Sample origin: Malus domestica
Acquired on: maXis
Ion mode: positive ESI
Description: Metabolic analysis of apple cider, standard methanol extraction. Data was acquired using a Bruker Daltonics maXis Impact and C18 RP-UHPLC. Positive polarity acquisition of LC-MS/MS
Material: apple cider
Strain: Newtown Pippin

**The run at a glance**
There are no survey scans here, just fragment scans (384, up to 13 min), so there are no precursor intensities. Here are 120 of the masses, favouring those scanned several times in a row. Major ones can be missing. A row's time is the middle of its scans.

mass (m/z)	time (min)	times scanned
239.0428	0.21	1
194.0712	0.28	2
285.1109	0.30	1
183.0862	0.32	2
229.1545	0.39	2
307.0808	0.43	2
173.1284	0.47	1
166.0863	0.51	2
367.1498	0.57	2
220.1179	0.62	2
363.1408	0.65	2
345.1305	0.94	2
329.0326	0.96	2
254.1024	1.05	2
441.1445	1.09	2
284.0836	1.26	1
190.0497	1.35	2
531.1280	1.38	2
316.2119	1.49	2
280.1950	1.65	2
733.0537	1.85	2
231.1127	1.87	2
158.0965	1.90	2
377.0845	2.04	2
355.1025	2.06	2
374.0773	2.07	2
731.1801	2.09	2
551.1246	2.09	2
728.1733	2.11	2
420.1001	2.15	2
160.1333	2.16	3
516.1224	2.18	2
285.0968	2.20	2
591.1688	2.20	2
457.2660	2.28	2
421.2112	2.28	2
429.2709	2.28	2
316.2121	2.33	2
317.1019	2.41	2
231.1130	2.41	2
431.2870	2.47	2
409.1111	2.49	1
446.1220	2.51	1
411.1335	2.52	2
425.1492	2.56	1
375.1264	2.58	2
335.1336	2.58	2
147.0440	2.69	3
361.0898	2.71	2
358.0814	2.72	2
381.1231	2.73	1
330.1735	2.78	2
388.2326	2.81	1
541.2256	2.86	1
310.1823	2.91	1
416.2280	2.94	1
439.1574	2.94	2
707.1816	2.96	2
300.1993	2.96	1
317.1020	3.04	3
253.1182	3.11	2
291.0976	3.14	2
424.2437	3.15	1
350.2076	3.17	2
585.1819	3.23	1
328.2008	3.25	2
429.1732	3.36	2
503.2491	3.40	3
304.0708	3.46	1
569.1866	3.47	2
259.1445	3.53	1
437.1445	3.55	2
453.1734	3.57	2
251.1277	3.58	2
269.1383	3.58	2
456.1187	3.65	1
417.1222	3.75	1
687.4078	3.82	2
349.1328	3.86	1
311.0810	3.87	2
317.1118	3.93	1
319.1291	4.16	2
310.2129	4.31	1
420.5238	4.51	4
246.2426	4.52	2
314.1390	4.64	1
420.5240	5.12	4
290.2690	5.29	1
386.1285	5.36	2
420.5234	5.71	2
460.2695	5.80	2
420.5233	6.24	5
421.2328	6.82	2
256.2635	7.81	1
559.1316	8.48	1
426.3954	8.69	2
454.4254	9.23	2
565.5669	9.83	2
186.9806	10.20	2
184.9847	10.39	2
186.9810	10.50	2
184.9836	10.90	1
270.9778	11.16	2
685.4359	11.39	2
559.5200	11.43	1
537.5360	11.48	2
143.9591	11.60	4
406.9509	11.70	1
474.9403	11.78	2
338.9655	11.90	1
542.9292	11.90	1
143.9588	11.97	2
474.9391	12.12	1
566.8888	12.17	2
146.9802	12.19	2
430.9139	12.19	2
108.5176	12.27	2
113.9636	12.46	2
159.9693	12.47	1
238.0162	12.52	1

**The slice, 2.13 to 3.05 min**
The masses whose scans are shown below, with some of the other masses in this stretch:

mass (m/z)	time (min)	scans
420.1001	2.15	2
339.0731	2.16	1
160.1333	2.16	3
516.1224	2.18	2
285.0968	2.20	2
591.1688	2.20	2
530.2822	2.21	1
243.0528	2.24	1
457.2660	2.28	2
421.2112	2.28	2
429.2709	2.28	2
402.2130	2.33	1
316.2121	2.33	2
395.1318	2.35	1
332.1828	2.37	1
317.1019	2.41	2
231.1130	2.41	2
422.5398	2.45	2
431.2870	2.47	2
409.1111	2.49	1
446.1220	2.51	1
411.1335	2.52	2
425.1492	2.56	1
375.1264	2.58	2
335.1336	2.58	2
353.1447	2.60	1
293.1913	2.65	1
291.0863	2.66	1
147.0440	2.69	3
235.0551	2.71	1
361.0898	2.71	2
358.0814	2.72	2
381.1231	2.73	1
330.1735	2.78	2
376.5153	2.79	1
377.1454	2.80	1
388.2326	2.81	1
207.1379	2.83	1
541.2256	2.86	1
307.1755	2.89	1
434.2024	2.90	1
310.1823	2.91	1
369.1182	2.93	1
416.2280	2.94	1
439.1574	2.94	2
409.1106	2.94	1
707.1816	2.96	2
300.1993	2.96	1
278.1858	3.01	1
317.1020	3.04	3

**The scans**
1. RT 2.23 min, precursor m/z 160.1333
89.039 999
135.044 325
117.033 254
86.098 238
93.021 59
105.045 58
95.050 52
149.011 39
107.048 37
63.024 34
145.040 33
Best ion formula, uncertain: C8H18NO2+. Much of the strong signal is not assigned to this ion.

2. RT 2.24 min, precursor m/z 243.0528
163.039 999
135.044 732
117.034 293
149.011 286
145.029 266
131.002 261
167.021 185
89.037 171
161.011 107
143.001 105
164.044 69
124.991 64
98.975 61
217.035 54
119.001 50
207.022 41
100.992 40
Likely calcium adduct ion: CaC7H13N3O4+.

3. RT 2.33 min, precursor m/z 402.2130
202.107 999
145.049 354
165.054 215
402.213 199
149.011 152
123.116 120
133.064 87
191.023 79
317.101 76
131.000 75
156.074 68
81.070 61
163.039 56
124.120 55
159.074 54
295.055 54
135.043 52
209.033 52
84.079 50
Likely formula C19H31NO8 ([M+H]+, ion C19H32NO8+).
Annotated peaks: 81.070: C6H9+ | 123.116: C9H15+ | 133.064: C9H9O+ | 145.049: C6H9O4+ | 163.039: C9H7O3+ | 165.054: C9H9O3+ | 202.107: C9H16NO4+ | 402.213: C19H32NO8+ (precursor)
Chance of each structure for C19H31NO8 [M+H]+: CC1(C)CC(OC(=O)CCC(=O)O)CC(C)(C)N1CCOC(=O)CCC(=O)O (in silico) 0.22 | not listed 0.78

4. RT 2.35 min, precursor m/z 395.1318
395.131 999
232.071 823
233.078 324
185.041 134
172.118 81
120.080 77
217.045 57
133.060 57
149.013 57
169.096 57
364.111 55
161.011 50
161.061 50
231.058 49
[M+Na]+ of C17H24O9; a weak lead is Syringin, COc1cc(C=CCO)cc(OC)c1OC1OC(CO)C(O)C(O)C1O or something close to it. Class: Organooxygen compounds. This scan alone may not settle the call.
Annotated peaks: 185.041: C6H10NaO5+ | 232.071: C11H13NaO4+• | 233.078: C11H14NaO4+ | 395.131: C17H24NaO9+ (precursor)

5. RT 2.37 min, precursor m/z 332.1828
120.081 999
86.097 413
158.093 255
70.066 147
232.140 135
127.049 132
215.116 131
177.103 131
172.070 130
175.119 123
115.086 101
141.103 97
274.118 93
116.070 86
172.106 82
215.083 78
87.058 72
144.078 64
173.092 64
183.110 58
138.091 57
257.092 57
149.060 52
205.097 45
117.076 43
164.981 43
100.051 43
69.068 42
Small ions: 173.092 C7H13N2O3+, 141.103 C7H13N2O+, 138.091 C8H12NO+, 120.081 C8H10N+, 116.070 C5H10NO2+, 86.097 C5H12N+. Commonly read as 120.081 (phenylalanine immonium), 86.097 (leucine or isoleucine immonium), though other structures fit.

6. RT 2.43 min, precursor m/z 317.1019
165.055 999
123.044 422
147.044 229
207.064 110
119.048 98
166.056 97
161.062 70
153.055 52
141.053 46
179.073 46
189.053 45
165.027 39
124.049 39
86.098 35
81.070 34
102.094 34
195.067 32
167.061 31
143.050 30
Likely formula C17H16O6 ([M+H]+, ion C17H17O6+). This scan alone may not settle the call.
Annotated peaks: 119.048: C8H7O+ | 123.044: C7H7O2+ | 147.044: C9H7O2+ | 153.055: C8H9O3+ | 165.055: C9H9O3+ | 207.064: C11H11O4+

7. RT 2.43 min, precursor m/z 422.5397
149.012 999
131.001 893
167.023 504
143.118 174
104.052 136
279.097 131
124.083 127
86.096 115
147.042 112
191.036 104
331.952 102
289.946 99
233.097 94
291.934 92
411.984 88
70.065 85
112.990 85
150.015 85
Small ions: 143.118 C7H15N2O+, 86.096 C5H12N+, 70.065 C4H8N+.

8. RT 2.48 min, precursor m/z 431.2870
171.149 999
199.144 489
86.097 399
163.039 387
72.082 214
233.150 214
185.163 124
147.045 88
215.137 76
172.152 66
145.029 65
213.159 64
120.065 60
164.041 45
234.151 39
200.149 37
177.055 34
Likely formula C20H38N4O6 ([M+H]+, ion C20H39N4O6+).
Annotated peaks: 86.097: C5H12N+ | 120.065: C4H10NO3+ | 145.029: C9H5O2+ | 147.045: C9H7O2+ | 163.039: C9H7O3+ | 171.149: C9H19N2O+ | 199.144: C10H19N2O2+ | 213.159: C11H21N2O2+ | 233.150: C10H21N2O4+
Chance of each structure for C20H38N4O6 [M+H]+: CC(C)CC(NC(=O)C(NC(=O)C(N)C(C)C)C(C)C)C(=O)NC(C(=O)O)C(C)O (in silico) 0.08 | CCC(C)C(NC(=O)C(NC(=O)C(N)C(C)C)C(C)C)C(=O)NC(C(=O)O)C(C)O (in silico) 0.05 | not listed 0.87

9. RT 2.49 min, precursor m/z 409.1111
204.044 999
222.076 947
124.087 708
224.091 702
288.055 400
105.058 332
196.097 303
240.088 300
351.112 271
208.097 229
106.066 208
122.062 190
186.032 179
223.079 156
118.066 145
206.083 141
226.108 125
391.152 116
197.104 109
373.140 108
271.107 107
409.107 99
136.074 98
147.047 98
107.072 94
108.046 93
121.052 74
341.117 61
Small ions: 124.087 C6H10N3+, 118.066 C8H8N+, 106.066 C7H8N+.

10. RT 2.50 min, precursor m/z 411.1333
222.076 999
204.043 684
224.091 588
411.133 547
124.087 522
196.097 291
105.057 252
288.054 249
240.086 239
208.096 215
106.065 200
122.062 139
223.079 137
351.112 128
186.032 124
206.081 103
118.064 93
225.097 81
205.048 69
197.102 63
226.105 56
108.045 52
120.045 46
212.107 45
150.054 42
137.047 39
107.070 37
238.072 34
Likely formula C17H22N4O6S ([M+H]+, ion C17H23N4O6S+).
Annotated peaks: 105.057: C7H7N+• | 106.065: C7H8N+ | 108.045: C6H6NO+ | 118.064: C8H8N+ | 120.045: C7H6NO+ | 124.087: C6H10N3+ | 186.032: C6H8N3O2S+ | 196.097: C10H14NO3+ | 204.043: C6H10N3O3S+ | 206.081: C11H12NO3+ | 208.096: C11H14NO3+ | 222.076: C11H12NO4+ | 224.091: C11H14NO4+ | 240.086: C11H14NO5+ | 288.054: C11H14NO6S+ | 351.112: C15H19N4O4S+ | 411.133: C17H23N4O6S+ (precursor)
Chance of each structure for C17H22N4O6S [M+H]+: Cc1cc(C)nc(NS(=O)(=O)c2ccc(NCC(=O)C(O)C(O)CO)cc2)n1 (in silico) 0.11 | not listed 0.89

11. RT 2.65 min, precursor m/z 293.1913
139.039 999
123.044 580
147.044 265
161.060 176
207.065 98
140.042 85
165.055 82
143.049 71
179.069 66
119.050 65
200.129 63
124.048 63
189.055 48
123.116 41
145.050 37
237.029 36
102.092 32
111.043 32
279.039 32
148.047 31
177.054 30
No annotation.

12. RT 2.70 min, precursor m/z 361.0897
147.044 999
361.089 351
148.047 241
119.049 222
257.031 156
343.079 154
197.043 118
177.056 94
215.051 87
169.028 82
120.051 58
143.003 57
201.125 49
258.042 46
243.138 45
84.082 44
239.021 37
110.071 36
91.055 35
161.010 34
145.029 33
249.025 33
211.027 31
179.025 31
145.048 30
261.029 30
Likely O=C(C=Cc1ccc(O)cc1)OC1CC(O)(C(=O)O)CC(O)C1O (C16H18O8, [M+Na]+).
Annotated peaks: 119.049: C8H7O+ | 147.044: C9H7O2+ coumaroyl acylium | 177.056: C10H9O3+ | 197.043: C7H10NaO5+ | 343.079: C16H16NaO7+ | 361.089: C16H18NaO8+ (precursor)
Chance of each structure for C16H18O8 [M+Na]+: O=C(C=Cc1ccc(O)cc1)OC1CC(O)(C(=O)O)CC(O)C1O 0.72 | 4-P-Coumaroylquinic acid, O=C(C=Cc1ccc(O)cc1)OC1C(O)CC(O)(C(=O)O)CC1O 0.04 | not listed 0.24

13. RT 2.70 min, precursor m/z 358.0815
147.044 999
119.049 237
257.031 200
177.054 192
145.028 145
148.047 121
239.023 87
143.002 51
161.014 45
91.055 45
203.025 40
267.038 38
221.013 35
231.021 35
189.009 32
Not annotated.

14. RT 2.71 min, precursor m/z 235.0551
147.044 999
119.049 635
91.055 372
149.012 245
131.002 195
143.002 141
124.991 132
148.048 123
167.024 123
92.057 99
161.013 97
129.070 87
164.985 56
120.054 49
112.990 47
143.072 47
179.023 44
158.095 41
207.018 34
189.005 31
Small ions: 129.070 C10H9+, 91.055 C7H7+. Commonly read as 91.055 (benzyl or tropylium), though other structures fit.

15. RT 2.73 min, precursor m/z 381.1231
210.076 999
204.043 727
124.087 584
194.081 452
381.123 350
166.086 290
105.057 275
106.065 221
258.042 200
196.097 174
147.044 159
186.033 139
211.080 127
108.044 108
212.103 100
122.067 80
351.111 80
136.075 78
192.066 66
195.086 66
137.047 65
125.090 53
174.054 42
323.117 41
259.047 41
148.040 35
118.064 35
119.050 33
Candidate ion formulas, none certain: C16H21N4O5S+, score 0.57. Top candidate: [M+H]+ of C16H20N4O5S. Assuming C16H21N4O5S+: fragments: 351.111 C15H19N4O4S+, 323.117 C14H19N4O3S+, 212.103 C9H14N3O3+, 210.076 C10H12NO4+, 196.097 C10H14NO3+, 194.081 C10H12NO3+, 192.066 C10H10NO3+, 186.033 C6H8N3O2S+, 166.086 C9H12NO2+, 147.044 C9H7O2+, 136.075 C8H10NO+, 124.087 C6H10N3+, 108.044 C6H6NO+, 106.065 C7H8N+.

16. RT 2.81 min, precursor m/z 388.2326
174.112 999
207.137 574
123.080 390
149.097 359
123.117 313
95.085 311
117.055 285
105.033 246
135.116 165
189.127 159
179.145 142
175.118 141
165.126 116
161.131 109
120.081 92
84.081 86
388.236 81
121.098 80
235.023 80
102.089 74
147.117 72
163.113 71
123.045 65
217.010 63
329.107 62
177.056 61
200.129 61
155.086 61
Candidate ion formulas, none certain: C19H34NO7+, score 0.72. Assuming C19H34NO7+: peaks explained: 207.137 C13H19O2+, 189.127 C13H17O+, 174.112 C8H16NO3+, 165.126 C11H17O+, 155.086 C12H11+, 149.097 C10H13O+, 147.117 C11H15+, 135.116 C10H15+, 123.117 C9H15+, 123.080 C8H11O+, 117.055 C5H9O3+, 105.033 C7H5O+, 95.085 C7H11+.

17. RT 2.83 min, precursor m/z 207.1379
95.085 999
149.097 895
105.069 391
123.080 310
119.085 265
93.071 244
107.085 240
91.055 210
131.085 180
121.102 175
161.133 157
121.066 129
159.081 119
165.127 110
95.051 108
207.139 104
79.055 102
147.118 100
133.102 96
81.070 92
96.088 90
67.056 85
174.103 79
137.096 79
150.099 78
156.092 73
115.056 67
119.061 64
Likely formula C13H18O2 ([M+H]+, ion C13H19O2+).
Annotated peaks: 79.055: C6H7+ | 81.070: C6H9+ | 91.055: C7H7+ | 95.085: C7H11+ | 105.069: C8H9+ | 107.085: C8H11+ | 119.085: C9H11+ | 121.066: C8H9O+ | 121.102: C9H13+ | 123.080: C8H11O+ | 131.085: C10H11+ | 133.102: C10H13+ | 137.096: C9H13O+ | 147.118: C11H15+ | 149.097: C10H13O+ | 159.081: C11H11O+ | 161.133: C12H17+ | 165.127: C11H17O+ | 207.139: C13H19O2+ (precursor)
Chance of each structure for C13H18O2 [M+H]+: 4-Oxo-b-ionone, CC(=O)C=CC1=C(C)C(=O)CCC1(C)C 0.06 | 3,5,5-trimethyl-4-[(E)-3-oxobut-1-enyl]cyclohex-3-en-1-one, CC(=O)C=CC1=C(C)CC(=O)CC1(C)C 0.04 | not listed 0.90

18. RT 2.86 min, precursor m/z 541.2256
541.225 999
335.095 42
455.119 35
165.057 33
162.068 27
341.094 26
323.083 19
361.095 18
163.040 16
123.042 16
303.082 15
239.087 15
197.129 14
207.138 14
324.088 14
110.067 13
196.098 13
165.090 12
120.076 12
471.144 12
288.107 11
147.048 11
Best ion formula, uncertain: C24H38NaO12+. This scan alone may not settle the call.

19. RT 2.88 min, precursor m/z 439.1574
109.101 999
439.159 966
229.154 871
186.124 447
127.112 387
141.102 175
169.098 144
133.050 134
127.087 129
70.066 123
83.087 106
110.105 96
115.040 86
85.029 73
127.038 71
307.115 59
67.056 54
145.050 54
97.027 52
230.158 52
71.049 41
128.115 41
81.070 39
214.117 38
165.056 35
Small ions: 133.050 C5H9O4+, 127.112 C8H15O+, 127.087 C6H11N2O+, 109.101 C8H13+, 85.029 C4H5O2+. Candidate ion formulas, none certain: C17H23N6O8+, score 0.16.

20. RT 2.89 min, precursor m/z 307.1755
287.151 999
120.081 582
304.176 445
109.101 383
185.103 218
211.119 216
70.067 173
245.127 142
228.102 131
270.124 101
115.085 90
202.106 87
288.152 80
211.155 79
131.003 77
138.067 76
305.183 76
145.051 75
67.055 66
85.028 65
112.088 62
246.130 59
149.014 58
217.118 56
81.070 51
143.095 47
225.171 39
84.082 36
Small ions: 120.081 C8H10N+, 109.101 C8H13+, 85.028 C4H5O2+, 81.070 C6H9+, 67.055 C5H7+. Commonly read as 120.081 (phenylalanine immonium), though other structures fit.

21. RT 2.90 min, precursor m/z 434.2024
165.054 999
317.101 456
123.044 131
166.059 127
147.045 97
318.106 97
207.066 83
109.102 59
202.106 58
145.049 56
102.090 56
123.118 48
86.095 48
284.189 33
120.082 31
Likely formula C19H28O10 ([M+NH4]+, ion C19H32NO10+). This scan alone may not settle the call.
Annotated peaks: 109.102: C8H13+ | 123.044: C7H7O2+ | 123.118: C9H15+ | 145.049: C6H9O4+ | 165.054: C9H9O3+ | 317.101: C17H17O6+

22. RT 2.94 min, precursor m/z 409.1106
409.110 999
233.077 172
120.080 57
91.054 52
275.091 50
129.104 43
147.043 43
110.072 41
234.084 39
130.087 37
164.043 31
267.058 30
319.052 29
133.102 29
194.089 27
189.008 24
Neutral losses: C6H8O6 to 233.077. Small ions: 130.087 C6H12NO2+, 120.080 C8H10N+, 91.054 C7H7+. Commonly read as 120.080 (phenylalanine immonium), 91.054 (benzyl or tropylium), though other structures fit.

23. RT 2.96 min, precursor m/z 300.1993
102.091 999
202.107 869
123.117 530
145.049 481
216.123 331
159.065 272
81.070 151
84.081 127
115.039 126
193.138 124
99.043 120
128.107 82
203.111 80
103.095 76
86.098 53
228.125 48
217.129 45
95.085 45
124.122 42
Likely magnesium adduct ion: MgC12H31NO4Na+.

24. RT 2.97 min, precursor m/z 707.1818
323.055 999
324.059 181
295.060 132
Best ion formula, uncertain: C32H35O18+.
Annotated peaks: 295.060: C17H11O5+ | 323.055: C18H11O6+

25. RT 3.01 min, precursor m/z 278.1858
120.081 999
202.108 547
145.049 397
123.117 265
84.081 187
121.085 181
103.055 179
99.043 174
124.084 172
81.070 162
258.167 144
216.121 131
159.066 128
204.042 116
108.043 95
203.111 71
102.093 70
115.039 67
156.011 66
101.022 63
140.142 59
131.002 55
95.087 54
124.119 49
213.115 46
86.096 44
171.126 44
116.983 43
Small ions: 123.117 C9H15+, 120.081 C8H10N+, 84.081 C5H10N+, 81.070 C6H9+. Commonly read as 120.081 (phenylalanine immonium), 84.081 (lysine or pipecolate immonium), though other structures fit.

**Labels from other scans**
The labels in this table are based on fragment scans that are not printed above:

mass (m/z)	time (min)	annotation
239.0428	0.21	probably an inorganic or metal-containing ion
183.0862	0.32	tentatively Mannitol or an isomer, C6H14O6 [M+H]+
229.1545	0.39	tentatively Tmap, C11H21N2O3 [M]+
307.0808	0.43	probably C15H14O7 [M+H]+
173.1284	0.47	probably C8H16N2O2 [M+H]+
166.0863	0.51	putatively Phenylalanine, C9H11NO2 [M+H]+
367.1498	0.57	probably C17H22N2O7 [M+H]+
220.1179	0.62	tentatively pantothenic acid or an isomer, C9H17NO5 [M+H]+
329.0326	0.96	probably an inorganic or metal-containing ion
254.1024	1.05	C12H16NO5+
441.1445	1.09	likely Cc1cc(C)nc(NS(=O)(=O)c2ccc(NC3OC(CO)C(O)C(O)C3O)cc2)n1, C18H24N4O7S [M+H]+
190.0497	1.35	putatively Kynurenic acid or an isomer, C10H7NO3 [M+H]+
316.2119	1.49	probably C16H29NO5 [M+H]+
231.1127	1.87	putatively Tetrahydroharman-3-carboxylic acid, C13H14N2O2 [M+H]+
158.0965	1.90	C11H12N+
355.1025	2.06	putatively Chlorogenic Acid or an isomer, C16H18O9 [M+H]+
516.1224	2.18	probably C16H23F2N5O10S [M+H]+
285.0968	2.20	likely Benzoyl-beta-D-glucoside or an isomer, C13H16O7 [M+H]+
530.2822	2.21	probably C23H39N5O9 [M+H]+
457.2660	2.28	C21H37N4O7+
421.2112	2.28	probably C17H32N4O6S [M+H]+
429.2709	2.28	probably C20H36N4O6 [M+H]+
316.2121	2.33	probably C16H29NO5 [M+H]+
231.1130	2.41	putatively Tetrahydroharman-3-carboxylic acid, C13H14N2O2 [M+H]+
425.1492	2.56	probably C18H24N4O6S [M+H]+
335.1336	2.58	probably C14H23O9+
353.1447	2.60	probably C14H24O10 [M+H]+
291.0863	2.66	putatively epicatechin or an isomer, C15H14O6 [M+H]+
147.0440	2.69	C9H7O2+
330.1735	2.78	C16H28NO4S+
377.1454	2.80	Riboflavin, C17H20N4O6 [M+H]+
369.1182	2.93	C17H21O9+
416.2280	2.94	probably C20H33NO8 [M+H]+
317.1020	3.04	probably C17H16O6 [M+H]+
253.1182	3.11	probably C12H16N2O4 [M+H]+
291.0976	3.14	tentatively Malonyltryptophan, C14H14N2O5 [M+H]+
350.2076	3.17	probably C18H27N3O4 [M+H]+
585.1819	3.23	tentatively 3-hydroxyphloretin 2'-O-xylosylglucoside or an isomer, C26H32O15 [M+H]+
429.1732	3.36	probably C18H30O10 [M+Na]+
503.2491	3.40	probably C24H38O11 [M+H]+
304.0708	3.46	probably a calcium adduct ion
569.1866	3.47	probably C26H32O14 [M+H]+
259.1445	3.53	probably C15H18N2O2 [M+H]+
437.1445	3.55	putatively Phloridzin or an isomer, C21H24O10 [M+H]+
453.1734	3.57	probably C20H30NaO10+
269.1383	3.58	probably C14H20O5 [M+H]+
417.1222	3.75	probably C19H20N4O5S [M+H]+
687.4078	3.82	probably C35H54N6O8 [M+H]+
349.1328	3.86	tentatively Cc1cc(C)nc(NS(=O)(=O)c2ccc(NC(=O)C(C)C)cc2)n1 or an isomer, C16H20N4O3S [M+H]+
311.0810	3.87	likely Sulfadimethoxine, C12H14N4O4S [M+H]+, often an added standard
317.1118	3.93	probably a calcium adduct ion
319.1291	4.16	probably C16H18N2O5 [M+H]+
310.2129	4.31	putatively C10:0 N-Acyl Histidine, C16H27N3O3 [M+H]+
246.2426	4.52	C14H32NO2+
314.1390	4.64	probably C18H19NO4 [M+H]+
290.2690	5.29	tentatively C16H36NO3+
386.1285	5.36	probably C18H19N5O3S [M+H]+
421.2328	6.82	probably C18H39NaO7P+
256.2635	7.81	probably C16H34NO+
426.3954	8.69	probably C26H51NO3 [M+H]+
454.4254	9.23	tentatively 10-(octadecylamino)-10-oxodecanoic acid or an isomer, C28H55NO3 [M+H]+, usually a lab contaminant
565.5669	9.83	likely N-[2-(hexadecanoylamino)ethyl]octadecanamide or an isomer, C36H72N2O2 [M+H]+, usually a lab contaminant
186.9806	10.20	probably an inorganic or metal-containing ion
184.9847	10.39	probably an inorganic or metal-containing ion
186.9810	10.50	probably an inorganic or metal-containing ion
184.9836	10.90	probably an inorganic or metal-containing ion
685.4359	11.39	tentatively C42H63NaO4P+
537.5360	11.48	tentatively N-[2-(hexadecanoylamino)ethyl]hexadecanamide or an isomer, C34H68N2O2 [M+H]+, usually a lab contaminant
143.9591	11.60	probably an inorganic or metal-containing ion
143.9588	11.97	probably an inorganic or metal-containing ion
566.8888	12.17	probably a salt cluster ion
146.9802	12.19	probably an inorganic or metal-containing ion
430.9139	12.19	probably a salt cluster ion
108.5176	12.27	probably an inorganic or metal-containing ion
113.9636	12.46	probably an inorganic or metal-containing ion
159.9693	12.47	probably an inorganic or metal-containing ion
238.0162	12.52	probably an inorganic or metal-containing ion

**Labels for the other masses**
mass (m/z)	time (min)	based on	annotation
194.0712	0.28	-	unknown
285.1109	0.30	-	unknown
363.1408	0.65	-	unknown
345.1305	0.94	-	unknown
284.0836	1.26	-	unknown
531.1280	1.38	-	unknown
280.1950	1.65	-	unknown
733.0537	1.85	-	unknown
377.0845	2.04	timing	probably [M+Na]+ of the molecule that gives 355.1025 (putatively Chlorogenic Acid or an isomer)
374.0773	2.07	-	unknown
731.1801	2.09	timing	probably [2M+Na]+ of the molecule that gives 355.1025 (putatively Chlorogenic Acid or an isomer)
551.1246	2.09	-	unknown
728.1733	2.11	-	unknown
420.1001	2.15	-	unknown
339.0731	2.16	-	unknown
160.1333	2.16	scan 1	tentatively C8H18NO2+ (the spectrum may be mixed)
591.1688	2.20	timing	probably [2M+Na]+ of the molecule that gives 285.0968 (likely Benzoyl-beta-D-glucoside or an isomer)
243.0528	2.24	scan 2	probably a calcium adduct ion
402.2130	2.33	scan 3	probably C19H31NO8 [M+H]+
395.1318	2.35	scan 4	tentatively Syringin or an isomer, C17H24O9 [M+Na]+
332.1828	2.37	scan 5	unknown
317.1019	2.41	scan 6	probably C17H16O6 [M+H]+
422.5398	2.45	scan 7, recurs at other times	unknown (perhaps background, or a peak's tail)
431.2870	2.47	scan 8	probably C20H38N4O6 [M+H]+
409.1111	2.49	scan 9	unknown
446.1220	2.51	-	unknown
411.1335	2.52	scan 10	probably C17H22N4O6S [M+H]+
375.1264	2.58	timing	probably [M+Na]+ of the molecule that gives 353.1447 (C14H24O10)
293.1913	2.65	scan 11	unknown
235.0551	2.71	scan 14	unknown
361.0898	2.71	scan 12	likely O=C(C=Cc1ccc(O)cc1)OC1CC(O)(C(=O)O)CC(O)C1O, C16H18O8 [M+Na]+
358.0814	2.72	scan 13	unknown
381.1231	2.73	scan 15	unknown
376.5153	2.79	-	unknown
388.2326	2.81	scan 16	unknown
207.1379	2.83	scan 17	probably C13H18O2 [M+H]+
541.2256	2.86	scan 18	tentatively C24H38NaO12+
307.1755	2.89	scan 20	unknown
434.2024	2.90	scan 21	probably C19H28O10 [M+NH4]+
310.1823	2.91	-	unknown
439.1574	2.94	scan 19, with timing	probably [M+Na]+ of the molecule that gives 434.2024 (C19H28O10)
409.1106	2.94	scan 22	unknown
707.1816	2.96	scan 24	tentatively C32H35O18+
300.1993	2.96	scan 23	probably a magnesium adduct ion
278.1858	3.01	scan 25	unknown
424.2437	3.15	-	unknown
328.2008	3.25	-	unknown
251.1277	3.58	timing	probably [M+H-H2O]+ of the molecule that gives 269.1383 (C14H20O5)
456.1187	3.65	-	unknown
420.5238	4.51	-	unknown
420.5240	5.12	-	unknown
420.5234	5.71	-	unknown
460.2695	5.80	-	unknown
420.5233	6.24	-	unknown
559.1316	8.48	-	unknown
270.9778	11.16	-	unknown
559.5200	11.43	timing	probably [M+Na]+ of the molecule that gives 537.5360 (tentatively N-[2-(hexadecanoylamino)ethyl]hexadecanamide or an isomer), usually a lab contaminant
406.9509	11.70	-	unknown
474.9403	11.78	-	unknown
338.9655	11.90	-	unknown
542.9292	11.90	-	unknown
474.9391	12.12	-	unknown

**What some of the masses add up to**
- At 2.06 min, 3 masses probably come from one molecule, putatively Chlorogenic Acid or an isomer (C16H18O9): 355.1025 [M+H]+, 377.0845 [M+Na]+ and 731.1801 [2M+Na]+.
- At 2.20 min, 2 masses probably come from one molecule, likely Benzoyl-beta-D-glucoside or an isomer (C13H16O7): 285.0968 [M+H]+ and 591.1688 [2M+Na]+.
- At 2.60 min, 2 masses probably come from one molecule, C14H24O10: 353.1447 [M+H]+ and 375.1264 [M+Na]+.
- At 2.90 min, 2 masses probably come from one molecule, C19H28O10: 434.2024 [M+NH4]+ and 439.1574 [M+Na]+.
- At 3.58 min, 2 masses probably come from one molecule, C14H20O5: 269.1383 [M+H]+ and 251.1277 [M+H-H2O]+.
- At 11.48 min, 2 masses probably come from one molecule, tentatively N-[2-(hexadecanoylamino)ethyl]hexadecanamide or an isomer (C34H68N2O2), usually a lab contaminant: 537.5360 [M+H]+ and 559.5200 [M+Na]+.